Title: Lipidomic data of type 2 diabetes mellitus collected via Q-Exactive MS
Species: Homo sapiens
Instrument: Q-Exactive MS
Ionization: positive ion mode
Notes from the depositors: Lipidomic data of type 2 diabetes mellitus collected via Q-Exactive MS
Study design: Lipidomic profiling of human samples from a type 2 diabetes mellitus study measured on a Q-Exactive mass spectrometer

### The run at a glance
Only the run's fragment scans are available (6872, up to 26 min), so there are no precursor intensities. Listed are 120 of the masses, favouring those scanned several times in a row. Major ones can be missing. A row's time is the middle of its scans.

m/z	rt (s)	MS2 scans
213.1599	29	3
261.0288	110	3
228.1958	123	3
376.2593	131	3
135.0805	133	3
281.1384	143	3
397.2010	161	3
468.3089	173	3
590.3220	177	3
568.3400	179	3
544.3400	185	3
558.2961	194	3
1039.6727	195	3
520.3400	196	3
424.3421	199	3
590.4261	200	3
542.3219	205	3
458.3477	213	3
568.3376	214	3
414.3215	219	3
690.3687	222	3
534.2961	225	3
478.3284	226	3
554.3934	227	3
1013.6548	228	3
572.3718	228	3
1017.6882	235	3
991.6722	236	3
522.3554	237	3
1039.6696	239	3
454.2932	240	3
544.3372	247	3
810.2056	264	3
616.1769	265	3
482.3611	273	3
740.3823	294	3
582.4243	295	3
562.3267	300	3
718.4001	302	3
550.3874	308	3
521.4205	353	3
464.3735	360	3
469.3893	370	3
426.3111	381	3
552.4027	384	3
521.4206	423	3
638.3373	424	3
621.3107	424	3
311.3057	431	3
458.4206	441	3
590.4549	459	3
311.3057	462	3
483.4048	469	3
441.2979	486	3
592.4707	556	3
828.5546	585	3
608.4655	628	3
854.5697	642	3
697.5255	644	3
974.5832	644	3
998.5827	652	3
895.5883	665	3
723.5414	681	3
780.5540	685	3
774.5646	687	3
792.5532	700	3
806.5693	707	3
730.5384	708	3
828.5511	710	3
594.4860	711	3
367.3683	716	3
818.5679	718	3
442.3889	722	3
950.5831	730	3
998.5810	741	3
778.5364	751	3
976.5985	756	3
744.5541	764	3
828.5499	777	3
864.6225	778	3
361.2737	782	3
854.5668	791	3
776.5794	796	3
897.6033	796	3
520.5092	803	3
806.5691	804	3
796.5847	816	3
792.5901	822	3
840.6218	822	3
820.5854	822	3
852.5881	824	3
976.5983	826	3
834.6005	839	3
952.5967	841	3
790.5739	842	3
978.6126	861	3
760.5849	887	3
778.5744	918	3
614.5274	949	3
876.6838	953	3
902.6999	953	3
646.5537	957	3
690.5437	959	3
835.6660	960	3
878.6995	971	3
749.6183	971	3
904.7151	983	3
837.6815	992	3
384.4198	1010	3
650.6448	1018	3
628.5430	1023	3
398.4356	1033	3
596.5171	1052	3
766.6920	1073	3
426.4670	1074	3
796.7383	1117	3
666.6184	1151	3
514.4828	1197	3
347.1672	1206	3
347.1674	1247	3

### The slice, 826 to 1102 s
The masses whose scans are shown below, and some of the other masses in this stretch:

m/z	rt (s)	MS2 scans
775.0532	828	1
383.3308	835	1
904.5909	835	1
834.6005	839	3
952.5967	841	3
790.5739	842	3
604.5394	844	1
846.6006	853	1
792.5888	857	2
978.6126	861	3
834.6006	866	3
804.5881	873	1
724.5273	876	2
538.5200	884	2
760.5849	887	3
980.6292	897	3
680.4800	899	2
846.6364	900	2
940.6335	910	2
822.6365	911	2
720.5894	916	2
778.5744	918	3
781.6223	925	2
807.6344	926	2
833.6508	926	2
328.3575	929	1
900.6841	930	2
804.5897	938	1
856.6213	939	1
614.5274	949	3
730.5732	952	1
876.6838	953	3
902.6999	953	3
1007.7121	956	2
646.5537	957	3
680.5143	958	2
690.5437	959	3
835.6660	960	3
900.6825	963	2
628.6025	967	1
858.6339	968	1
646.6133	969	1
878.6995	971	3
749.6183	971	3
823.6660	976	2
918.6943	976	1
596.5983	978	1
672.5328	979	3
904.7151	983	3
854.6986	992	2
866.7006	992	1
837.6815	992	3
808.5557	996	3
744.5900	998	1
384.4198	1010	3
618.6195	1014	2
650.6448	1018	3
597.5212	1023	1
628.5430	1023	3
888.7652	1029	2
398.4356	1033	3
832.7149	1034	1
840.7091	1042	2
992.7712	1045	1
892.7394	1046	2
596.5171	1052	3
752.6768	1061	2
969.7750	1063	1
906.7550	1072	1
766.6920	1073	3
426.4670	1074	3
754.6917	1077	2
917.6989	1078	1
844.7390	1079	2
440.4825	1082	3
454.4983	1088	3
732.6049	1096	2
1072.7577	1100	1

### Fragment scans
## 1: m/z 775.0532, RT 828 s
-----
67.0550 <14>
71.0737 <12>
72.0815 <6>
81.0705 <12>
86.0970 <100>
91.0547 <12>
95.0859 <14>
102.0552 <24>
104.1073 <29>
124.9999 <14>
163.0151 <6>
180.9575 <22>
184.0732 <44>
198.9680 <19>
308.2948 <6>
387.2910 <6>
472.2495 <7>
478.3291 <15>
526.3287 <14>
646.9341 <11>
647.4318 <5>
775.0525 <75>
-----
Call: Small ions: 104.1073 C5H14NO+, 102.0552 C4H8NO2+, 95.0859 C7H11+, 91.0547 C7H7+, 86.0970 C5H12N+, 81.0705 C6H9+, 72.0815 C4H10N+, 67.0550 C5H7+. Possible markers: 104.1073 (choline). Formula: undetermined. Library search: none.

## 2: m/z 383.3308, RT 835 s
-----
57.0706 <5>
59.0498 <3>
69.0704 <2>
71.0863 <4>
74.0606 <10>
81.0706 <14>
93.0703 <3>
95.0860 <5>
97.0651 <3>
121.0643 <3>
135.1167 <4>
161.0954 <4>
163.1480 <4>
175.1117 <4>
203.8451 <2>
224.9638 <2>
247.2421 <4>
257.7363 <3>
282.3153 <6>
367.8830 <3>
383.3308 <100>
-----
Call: Ion formula probably C27H43O+.
Peak assignments:
- 383.3308 = C27H43O+ precursor
- 247.2421 = C18H31+
- 175.1117 = C12H15O+
- 163.1480 = C12H19+
- 135.1167 = C10H15+
- 121.0643 = C8H9O+
- 97.0651 = C6H9O+
- 95.0860 = C7H11+
- 93.0703 = C7H9+
- 81.0706 = C6H9+
- 71.0863 = C5H11+
- 69.0704 = C5H9+
- 59.0498 = C3H7O+
- 57.0706 = C4H9+
Ranked candidates for C27H42O [M+H]+:
- 3,5-cholestadien-7-one, CC(C)CCCC(C)C1CCC2C3C(=O)C=C4C=CCCC4(C)C3CCC12C 13%
- Cholest-4,6-Dien-3-One, CC(C)CCCC(C)C1CCC2C3C=CC4=CC(=O)CCC4(C)C3CCC12C 8%
- CC(C)CCCC(C)C1CCC2C3C(C=O)=C4C=CCCC4(C)C3CCC12C 5%
- CC(C)CCCC(C)C1CCC2C3=CC=C4C=C(O)CCC4(C)C3CCC21C 5%
- CC(C)CCCC(C)C1CCC2C3CC=C4C=C(O)C=CC4(C)C3CCC12C 4%
- something else 65%

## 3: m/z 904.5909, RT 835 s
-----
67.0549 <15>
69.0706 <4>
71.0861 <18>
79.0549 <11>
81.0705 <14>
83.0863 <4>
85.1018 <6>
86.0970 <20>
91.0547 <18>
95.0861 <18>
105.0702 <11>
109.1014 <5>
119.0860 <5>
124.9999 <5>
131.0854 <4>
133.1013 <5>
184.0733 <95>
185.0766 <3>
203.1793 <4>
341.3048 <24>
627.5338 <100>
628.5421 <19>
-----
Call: Ion formula probably C47H87NO13P+. This scan alone may not settle the call.
Peak assignments:
- 203.1793 = C15H23+
- 184.0733 = C5H15NO4P+
- 133.1013 = C10H13+
- 124.9999 = C2H6O4P+
- 119.0860 = C9H11+
- 109.1014 = C8H13+
- 105.0702 = C8H9+
- 95.0861 = C7H11+
- 91.0547 = C7H7+
- 85.1018 = C6H13+
- 83.0863 = C6H11+
- 81.0705 = C6H9+
- 79.0549 = C6H7+
- 71.0861 = C5H11+
- 69.0706 = C5H9+
- 67.0549 = C5H7+

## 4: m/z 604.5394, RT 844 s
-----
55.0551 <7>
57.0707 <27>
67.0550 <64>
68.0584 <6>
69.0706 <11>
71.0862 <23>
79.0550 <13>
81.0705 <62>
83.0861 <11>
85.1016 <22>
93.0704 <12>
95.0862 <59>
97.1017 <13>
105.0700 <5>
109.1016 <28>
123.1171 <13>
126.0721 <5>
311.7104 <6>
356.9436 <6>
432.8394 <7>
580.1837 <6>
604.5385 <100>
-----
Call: Small ions: 123.1171 C9H15+, 109.1016 C8H13+, 105.0700 C8H9+, 97.1017 C7H13+, 95.0862 C7H11+, 93.0704 C7H9+, 85.1016 C6H13+, 83.0861 C6H11+, 81.0705 C6H9+, 79.0550 C6H7+, 71.0862 C5H11+, 69.0706 C5H9+, 67.0550 C5H7+. Formula: undetermined. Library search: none.

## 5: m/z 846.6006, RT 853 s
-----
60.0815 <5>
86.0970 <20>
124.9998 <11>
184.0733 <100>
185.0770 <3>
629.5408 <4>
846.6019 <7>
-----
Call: Ion formula probably C49H85NO8P+. Class: Glycerophospholipids.
Peak assignments:
- 846.6019 = C49H85NO8P+ precursor
- 184.0733 = C5H15NO4P+
- 124.9998 = C2H6O4P+
- 86.0970 = C5H12N+
- 60.0815 = C3H10N+

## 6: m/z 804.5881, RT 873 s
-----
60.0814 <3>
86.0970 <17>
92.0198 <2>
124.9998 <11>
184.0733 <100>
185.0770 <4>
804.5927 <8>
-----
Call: Ion formula probably C47H83NO7P+.
Peak assignments:
- 804.5927 = C47H83NO7P+ precursor
- 184.0733 = C5H15NO4P+
- 124.9998 = C2H6O4P+
- 86.0970 = C5H12N+

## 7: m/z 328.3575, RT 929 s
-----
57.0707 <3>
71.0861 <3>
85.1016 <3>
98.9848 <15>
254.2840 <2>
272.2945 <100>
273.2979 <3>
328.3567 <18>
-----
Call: Composition C21H46NO+; not identified further.

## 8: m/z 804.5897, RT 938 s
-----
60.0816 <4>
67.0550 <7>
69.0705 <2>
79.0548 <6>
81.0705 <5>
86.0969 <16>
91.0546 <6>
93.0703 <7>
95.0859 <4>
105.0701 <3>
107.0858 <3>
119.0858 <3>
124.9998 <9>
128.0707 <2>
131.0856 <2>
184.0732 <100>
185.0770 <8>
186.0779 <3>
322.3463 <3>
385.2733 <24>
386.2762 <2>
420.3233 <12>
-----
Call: Composition C47H83NO7P+; not identified further. Class: Glycerophospholipids.
Peak assignments:
- 385.2733 = C18H42O6P+
- 184.0732 = C5H15NO4P+
- 124.9998 = C2H6O4P+
- 95.0859 = C7H11+
- 93.0703 = C7H9+
- 91.0546 = C7H7+
- 86.0969 = C5H12N+
- 81.0705 = C6H9+
- 79.0548 = C6H7+
- 67.0550 = C5H7+

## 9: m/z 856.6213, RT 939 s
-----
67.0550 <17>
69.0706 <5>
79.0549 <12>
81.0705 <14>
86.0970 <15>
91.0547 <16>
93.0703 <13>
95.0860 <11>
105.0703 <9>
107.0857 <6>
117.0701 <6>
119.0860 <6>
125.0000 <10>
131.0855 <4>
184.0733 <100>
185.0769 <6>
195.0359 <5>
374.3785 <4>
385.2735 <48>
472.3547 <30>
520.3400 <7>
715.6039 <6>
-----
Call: Small ions: 119.0860 C9H11+, 117.0701 C9H9+, 107.0857 C8H11+, 105.0703 C8H9+, 95.0860 C7H11+, 93.0703 C7H9+, 91.0547 C7H7+, 86.0970 C5H12N+, 81.0705 C6H9+, 79.0549 C6H7+, 69.0706 C5H9+, 67.0550 C5H7+. Possible markers: 91.0547 (benzyl or tropylium). Formula: undetermined. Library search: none.

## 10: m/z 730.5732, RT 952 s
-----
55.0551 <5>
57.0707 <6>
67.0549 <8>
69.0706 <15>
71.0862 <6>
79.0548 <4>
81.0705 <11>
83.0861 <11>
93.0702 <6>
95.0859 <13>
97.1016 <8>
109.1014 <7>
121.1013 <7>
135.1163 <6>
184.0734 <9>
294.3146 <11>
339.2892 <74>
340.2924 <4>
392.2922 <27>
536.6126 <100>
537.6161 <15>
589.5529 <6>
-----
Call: Composition C41H81NO7P+; not identified further.

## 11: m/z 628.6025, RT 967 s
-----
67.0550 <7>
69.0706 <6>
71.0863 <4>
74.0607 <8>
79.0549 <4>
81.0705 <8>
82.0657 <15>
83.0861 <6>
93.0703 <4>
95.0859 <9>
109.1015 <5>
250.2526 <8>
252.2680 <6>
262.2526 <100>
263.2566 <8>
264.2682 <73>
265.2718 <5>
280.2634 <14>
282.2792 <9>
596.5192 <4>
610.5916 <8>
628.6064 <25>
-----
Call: [M+H-H2O]+ of Cer 42:3;O2, C42H79NO3 (rule-based lipid annotation).
Peak assignments:
- 628.6064 = C42H78NO2+ precursor
- 282.2792 = C18H36NO+
- 109.1015 = C8H13+
- 95.0859 = C7H11+
- 93.0703 = C7H9+
- 83.0861 = C6H11+
- 82.0657 = C5H8N+
- 81.0705 = C6H9+
- 79.0549 = C6H7+
- 74.0607 = C3H8NO+
- 71.0863 = C5H11+
- 69.0706 = C5H9+
- 67.0550 = C5H7+

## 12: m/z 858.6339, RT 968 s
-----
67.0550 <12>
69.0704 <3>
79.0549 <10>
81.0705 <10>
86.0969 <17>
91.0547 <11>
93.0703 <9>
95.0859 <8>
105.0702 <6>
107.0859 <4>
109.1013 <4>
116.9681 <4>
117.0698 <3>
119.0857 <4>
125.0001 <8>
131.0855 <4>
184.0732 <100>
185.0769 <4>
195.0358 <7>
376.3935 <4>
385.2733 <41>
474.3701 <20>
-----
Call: Composition C51H89NO7P+; not identified further. Class: Glycerophospholipids.
Peak assignments:
- 385.2733 = C18H42O6P+
- 184.0732 = C5H15NO4P+
- 131.0855 = C10H11+
- 125.0001 = C2H6O4P+
- 107.0859 = C8H11+
- 105.0702 = C8H9+
- 95.0859 = C7H11+
- 93.0703 = C7H9+
- 91.0547 = C7H7+
- 86.0969 = C5H12N+
- 81.0705 = C6H9+
- 79.0549 = C6H7+
- 67.0550 = C5H7+

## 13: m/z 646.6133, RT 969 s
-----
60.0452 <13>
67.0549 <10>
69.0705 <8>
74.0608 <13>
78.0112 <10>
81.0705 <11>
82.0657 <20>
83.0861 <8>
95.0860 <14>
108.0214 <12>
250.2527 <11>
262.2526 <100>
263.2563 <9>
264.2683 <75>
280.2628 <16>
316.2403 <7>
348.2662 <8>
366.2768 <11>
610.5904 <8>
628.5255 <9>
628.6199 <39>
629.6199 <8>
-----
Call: Comes out with scan 11, and the two masses fit one molecule, C42H79NO3, as [M+H-H2O]+ there and [M+H]+ here. Level 3: Cer 42:3;O2 | C42H79NO3 | [M+H]+.
Peak assignments:
- 108.0214 = C6H4O2+•
- 95.0860 = C7H11+
- 83.0861 = C6H11+
- 82.0657 = C5H8N+
- 81.0705 = C6H9+
- 74.0608 = C3H8NO+
- 69.0705 = C5H9+
- 67.0549 = C5H7+
- 60.0452 = C2H6NO+

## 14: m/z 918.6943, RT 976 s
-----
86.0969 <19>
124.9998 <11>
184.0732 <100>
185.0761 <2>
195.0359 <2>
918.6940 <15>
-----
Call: Lipid: PC 46:6 (C54H96NO8P, [M+H]+).
Peak assignments:
- 918.6940 = C54H97NO8P+ precursor
- 184.0732 = C5H15NO4P+
- 124.9998 = C2H6O4P+
- 86.0969 = C5H12N+

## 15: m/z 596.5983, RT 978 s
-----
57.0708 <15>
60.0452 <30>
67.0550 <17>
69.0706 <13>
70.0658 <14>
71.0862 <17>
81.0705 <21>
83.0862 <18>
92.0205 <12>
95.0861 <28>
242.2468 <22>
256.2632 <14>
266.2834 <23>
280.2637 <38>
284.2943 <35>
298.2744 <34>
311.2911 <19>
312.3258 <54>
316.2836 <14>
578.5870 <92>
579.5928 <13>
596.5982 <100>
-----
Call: Likely formula C38H77NO3 ([M+H]+, ion C38H78NO3+). Class: Sphingolipids.
Peak assignments:
- 596.5982 = C38H78NO3+ precursor
- 578.5870 = C38H76NO2+ (H2O lost)
- 298.2744 = C18H36NO2+
- 280.2637 = C18H34NO+
- 95.0861 = C7H11+
- 83.0862 = C6H11+
- 81.0705 = C6H9+
- 71.0862 = C5H11+
- 70.0658 = C4H8N+
- 69.0706 = C5H9+
- 67.0550 = C5H7+
- 60.0452 = C2H6NO+
- 57.0708 = C4H9+

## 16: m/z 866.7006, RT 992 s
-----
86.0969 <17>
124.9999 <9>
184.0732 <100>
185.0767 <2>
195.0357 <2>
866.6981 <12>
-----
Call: The ion is best explained as C51H97NO7P+.
Peak assignments:
- 866.6981 = C51H97NO7P+ precursor
- 184.0732 = C5H15NO4P+
- 124.9999 = C2H6O4P+
- 86.0969 = C5H12N+

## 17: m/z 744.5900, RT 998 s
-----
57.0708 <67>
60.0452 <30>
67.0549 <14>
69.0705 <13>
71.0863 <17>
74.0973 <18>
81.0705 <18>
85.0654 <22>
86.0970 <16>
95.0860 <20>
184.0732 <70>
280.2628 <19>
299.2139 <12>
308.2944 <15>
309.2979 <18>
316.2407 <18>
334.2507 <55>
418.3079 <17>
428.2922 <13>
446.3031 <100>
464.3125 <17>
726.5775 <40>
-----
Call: Lipid: PC O-34:2 (C42H82NO7P, [M+H]+).
Peak assignments:
- 446.3031 = C23H45NO5P+
- 334.2507 = C17H37NO3P+
- 184.0732 = C5H15NO4P+
- 95.0860 = C7H11+
- 86.0970 = C5H12N+
- 85.0654 = C5H9O+
- 81.0705 = C6H9+
- 74.0973 = C4H12N+
- 71.0863 = C5H11+
- 69.0705 = C5H9+
- 67.0549 = C5H7+
- 60.0452 = C2H6NO+
- 57.0708 = C4H9+

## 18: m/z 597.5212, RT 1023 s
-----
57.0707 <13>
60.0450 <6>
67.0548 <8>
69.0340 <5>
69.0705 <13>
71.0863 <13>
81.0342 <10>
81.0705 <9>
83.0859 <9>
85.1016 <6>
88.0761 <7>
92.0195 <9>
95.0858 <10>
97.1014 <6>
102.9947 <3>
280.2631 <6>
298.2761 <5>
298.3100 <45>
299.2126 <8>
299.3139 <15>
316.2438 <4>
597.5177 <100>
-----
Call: Small ions: 97.1014 C7H13+, 95.0858 C7H11+, 88.0761 C4H10NO+, 85.1016 C6H13+, 83.0859 C6H11+, 81.0705 C6H9+, 81.0342 C5H5O+, 71.0863 C5H11+, 69.0705 C5H9+, 69.0340 C4H5O+, 67.0548 C5H7+, 60.0450 C2H6NO+. Formula: undetermined. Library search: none.

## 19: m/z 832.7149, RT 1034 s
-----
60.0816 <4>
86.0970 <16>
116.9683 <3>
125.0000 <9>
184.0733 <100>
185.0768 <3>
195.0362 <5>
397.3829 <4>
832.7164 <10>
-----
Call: [M+H]+ of PC O-40:0, C48H98NO7P (rule-based lipid annotation). Sum composition; the individual chains are not resolved.
Peak assignments:
- 832.7164 = C48H99NO7P+ precursor
- 397.3829 = C29H49+
- 184.0733 = C5H15NO4P+
- 125.0000 = C2H6O4P+
- 86.0970 = C5H12N+
- 60.0816 = C3H10N+

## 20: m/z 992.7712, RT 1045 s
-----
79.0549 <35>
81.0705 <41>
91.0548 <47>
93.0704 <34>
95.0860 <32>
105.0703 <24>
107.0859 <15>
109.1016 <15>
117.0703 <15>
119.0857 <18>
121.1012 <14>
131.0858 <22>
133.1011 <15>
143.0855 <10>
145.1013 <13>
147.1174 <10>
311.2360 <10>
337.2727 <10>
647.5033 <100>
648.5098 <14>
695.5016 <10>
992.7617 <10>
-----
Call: [M+NH4]+ of TG 62:14, C65H98O6 (rule-based lipid annotation).
Peak assignments:
- 647.5033 = C43H67O4+
- 147.1174 = C11H15+
- 145.1013 = C11H13+
- 143.0855 = C11H11+
- 133.1011 = C10H13+
- 131.0858 = C10H11+
- 121.1012 = C9H13+
- 119.0857 = C9H11+
- 117.0703 = C9H9+
- 109.1016 = C8H13+
- 107.0859 = C8H11+
- 105.0703 = C8H9+
- 95.0860 = C7H11+
- 93.0704 = C7H9+
- 91.0548 = C7H7+
- 81.0705 = C6H9+
- 79.0549 = C6H7+

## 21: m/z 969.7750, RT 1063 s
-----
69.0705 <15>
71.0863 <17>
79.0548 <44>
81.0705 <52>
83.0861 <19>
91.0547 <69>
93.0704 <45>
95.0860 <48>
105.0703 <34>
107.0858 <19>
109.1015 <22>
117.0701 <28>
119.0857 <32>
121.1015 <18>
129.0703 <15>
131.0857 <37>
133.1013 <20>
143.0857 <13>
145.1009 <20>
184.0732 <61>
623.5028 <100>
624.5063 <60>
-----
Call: Small ions: 143.0857 C11H11+, 133.1013 C10H13+, 131.0857 C10H11+, 129.0703 C10H9+, 121.1015 C9H13+, 119.0857 C9H11+, 117.0701 C9H9+, 109.1015 C8H13+, 107.0858 C8H11+, 105.0703 C8H9+, 95.0860 C7H11+, 93.0704 C7H9+, 91.0547 C7H7+, 83.0861 C6H11+, 81.0705 C6H9+, 79.0548 C6H7+, 71.0863 C5H11+, 69.0705 C5H9+. Possible markers: 91.0547 (benzyl or tropylium). Formula: undetermined. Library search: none.

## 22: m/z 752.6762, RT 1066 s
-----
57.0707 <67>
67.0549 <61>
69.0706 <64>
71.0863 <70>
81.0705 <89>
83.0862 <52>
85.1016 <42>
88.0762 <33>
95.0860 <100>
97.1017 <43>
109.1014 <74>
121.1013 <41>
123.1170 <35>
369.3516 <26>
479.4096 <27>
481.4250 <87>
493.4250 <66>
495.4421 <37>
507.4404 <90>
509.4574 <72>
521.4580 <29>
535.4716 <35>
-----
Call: Composition C46H90NO6+; not identified further. Class: Glycerolipids.
Peak assignments:
- 521.4580 = C33H61O4+
- 509.4574 = C32H61O4+
- 495.4421 = C31H59O4+
- 479.4096 = C30H55O4+
- 369.3516 = C27H45+
- 123.1170 = C9H15+
- 121.1013 = C9H13+
- 109.1014 = C8H13+
- 97.1017 = C7H13+
- 95.0860 = C7H11+
- 85.1016 = C6H13+
- 83.0862 = C6H11+
- 81.0705 = C6H9+
- 71.0863 = C5H11+
- 69.0706 = C5H9+
- 67.0549 = C5H7+
- 57.0707 = C4H9+

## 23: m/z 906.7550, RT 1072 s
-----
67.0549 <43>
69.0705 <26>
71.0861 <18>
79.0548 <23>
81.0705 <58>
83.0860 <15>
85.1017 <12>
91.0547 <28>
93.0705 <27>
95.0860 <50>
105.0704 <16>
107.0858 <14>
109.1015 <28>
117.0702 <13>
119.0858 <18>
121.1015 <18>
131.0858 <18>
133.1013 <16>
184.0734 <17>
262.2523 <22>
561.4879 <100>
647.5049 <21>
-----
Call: Ion formula probably C58H100NO6+.
Peak assignments:
- 647.5049 = C43H67O4+
- 561.4879 = C36H65O4+
- 133.1013 = C10H13+
- 131.0858 = C10H11+
- 121.1015 = C9H13+
- 119.0858 = C9H11+
- 117.0702 = C9H9+
- 109.1015 = C8H13+
- 107.0858 = C8H11+
- 105.0704 = C8H9+
- 95.0860 = C7H11+
- 93.0705 = C7H9+
- 91.0547 = C7H7+
- 85.1017 = C6H13+
- 83.0860 = C6H11+
- 81.0705 = C6H9+
- 79.0548 = C6H7+
- 71.0861 = C5H11+
- 69.0705 = C5H9+
- 67.0549 = C5H7+

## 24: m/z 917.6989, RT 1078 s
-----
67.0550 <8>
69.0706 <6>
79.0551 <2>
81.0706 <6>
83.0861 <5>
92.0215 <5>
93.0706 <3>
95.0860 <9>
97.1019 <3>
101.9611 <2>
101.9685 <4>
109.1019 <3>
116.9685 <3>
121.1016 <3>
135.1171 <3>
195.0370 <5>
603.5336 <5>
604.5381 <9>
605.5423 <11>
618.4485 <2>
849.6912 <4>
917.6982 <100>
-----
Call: Ion formula probably C57H98KO6+.
Peak assignments:
- 917.6982 = C57H98KO6+ precursor
- 605.5423 = C41H74K+
- 604.5381 = C41H73K+•
- 135.1171 = C10H15+
- 121.1016 = C9H13+
- 109.1019 = C8H13+
- 97.1019 = C7H13+
- 95.0860 = C7H11+
- 93.0706 = C7H9+
- 83.0861 = C6H11+
- 81.0706 = C6H9+
- 79.0551 = C6H7+
- 69.0706 = C5H9+
- 67.0550 = C5H7+

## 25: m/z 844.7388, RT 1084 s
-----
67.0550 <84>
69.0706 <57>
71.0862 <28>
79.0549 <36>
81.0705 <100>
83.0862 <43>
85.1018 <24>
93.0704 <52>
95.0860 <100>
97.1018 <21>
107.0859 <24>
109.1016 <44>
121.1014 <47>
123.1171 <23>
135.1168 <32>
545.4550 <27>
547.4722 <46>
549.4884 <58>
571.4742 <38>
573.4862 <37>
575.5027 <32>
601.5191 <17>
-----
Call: Ion formula probably C51H99NNaO6+. This ion alone may not settle the call.
Peak assignments:
- 601.5191 = C37H70NaO4+
- 575.5027 = C35H68NaO4+
- 573.4862 = C35H66NaO4+
- 545.4550 = C33H62NaO4+
- 135.1168 = C10H15+
- 123.1171 = C9H15+
- 121.1014 = C9H13+
- 109.1016 = C8H13+
- 107.0859 = C8H11+
- 97.1018 = C7H13+
- 95.0860 = C7H11+
- 93.0704 = C7H9+
- 85.1018 = C6H13+
- 83.0862 = C6H11+
- 81.0705 = C6H9+
- 79.0549 = C6H7+
- 71.0862 = C5H11+
- 69.0706 = C5H9+
- 67.0550 = C5H7+

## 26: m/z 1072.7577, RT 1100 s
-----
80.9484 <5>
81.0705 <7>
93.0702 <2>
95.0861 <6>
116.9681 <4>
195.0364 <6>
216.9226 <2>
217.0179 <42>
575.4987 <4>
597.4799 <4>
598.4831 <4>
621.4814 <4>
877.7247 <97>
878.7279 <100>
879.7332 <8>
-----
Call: Ion formula probably C62H107NO11P+.
Peak assignments:
- 878.7279 = C56H96NO6+
- 877.7247 = C57H98O4P+
- 95.0861 = C7H11+
- 81.0705 = C6H9+

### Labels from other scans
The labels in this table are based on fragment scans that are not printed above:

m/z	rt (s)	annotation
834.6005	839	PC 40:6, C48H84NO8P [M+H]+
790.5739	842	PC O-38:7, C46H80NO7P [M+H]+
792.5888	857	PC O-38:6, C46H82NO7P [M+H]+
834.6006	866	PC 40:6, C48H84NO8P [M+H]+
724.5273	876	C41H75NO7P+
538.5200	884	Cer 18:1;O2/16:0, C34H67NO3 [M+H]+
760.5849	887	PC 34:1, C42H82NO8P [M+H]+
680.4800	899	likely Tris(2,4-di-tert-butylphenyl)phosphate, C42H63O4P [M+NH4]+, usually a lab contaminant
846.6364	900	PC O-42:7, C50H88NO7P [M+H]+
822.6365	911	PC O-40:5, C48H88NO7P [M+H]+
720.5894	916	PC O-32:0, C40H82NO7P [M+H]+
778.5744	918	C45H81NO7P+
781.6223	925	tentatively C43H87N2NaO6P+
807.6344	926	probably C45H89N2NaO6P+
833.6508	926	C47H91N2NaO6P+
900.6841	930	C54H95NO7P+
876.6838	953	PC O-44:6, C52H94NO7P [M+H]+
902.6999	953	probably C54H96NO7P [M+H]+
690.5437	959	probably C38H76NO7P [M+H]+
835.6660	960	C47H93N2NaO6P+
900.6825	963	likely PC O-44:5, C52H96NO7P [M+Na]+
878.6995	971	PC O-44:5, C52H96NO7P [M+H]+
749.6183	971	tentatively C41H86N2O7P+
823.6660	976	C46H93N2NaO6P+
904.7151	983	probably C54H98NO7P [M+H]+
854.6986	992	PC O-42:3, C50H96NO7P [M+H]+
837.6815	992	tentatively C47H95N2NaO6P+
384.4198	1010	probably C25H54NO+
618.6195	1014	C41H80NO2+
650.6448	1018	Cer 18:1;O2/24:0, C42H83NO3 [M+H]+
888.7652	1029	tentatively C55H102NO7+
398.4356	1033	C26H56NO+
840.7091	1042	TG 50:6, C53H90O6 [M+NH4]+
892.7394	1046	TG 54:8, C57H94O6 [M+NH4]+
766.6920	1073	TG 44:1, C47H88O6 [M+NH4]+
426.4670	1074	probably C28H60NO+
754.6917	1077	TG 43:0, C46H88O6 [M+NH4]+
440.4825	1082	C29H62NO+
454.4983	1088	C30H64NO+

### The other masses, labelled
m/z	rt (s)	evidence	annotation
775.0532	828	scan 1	unassigned
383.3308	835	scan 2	tentatively C27H43O+
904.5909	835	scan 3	tentatively C47H87NO13P+
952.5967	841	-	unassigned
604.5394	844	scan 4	unassigned
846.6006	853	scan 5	tentatively C49H85NO8P+
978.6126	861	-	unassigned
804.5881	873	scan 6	tentatively C47H83NO7P+
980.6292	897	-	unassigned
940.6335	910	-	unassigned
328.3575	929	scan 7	probably C21H46NO+
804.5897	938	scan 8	C47H83NO7P+
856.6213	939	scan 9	unassigned
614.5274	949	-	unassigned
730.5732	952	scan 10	probably C41H81NO7P+
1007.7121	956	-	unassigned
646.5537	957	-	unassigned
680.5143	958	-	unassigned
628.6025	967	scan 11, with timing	probably [M+H-H2O]+ of the molecule that gives 646.6133 (Cer 42:3;O2)
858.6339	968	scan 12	C51H89NO7P+
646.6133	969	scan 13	Cer 42:3;O2, C42H79NO3 [M+H]+
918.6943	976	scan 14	PC 46:6, C54H96NO8P [M+H]+
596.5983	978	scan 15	probably C38H77NO3 [M+H]+
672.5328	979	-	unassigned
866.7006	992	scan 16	C51H97NO7P+
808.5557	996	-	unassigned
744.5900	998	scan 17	PC O-34:2, C42H82NO7P [M+H]+
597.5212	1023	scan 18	unassigned
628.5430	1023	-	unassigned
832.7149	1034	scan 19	PC O-40:0, C48H98NO7P [M+H]+
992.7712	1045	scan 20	TG 62:14, C65H98O6 [M+NH4]+
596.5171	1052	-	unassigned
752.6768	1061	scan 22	C46H90NO6+
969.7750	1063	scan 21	unassigned
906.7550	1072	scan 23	tentatively C58H100NO6+
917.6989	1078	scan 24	tentatively C57H98KO6+
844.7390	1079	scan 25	tentatively C51H99NNaO6+
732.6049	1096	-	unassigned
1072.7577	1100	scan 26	tentatively C62H107NO11P+

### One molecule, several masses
- At 969 s, 2 masses probably come from one molecule, Cer 42:3;O2 (C42H79NO3): 646.6133 [M+H]+ and 628.6025 [M+H-H2O]+.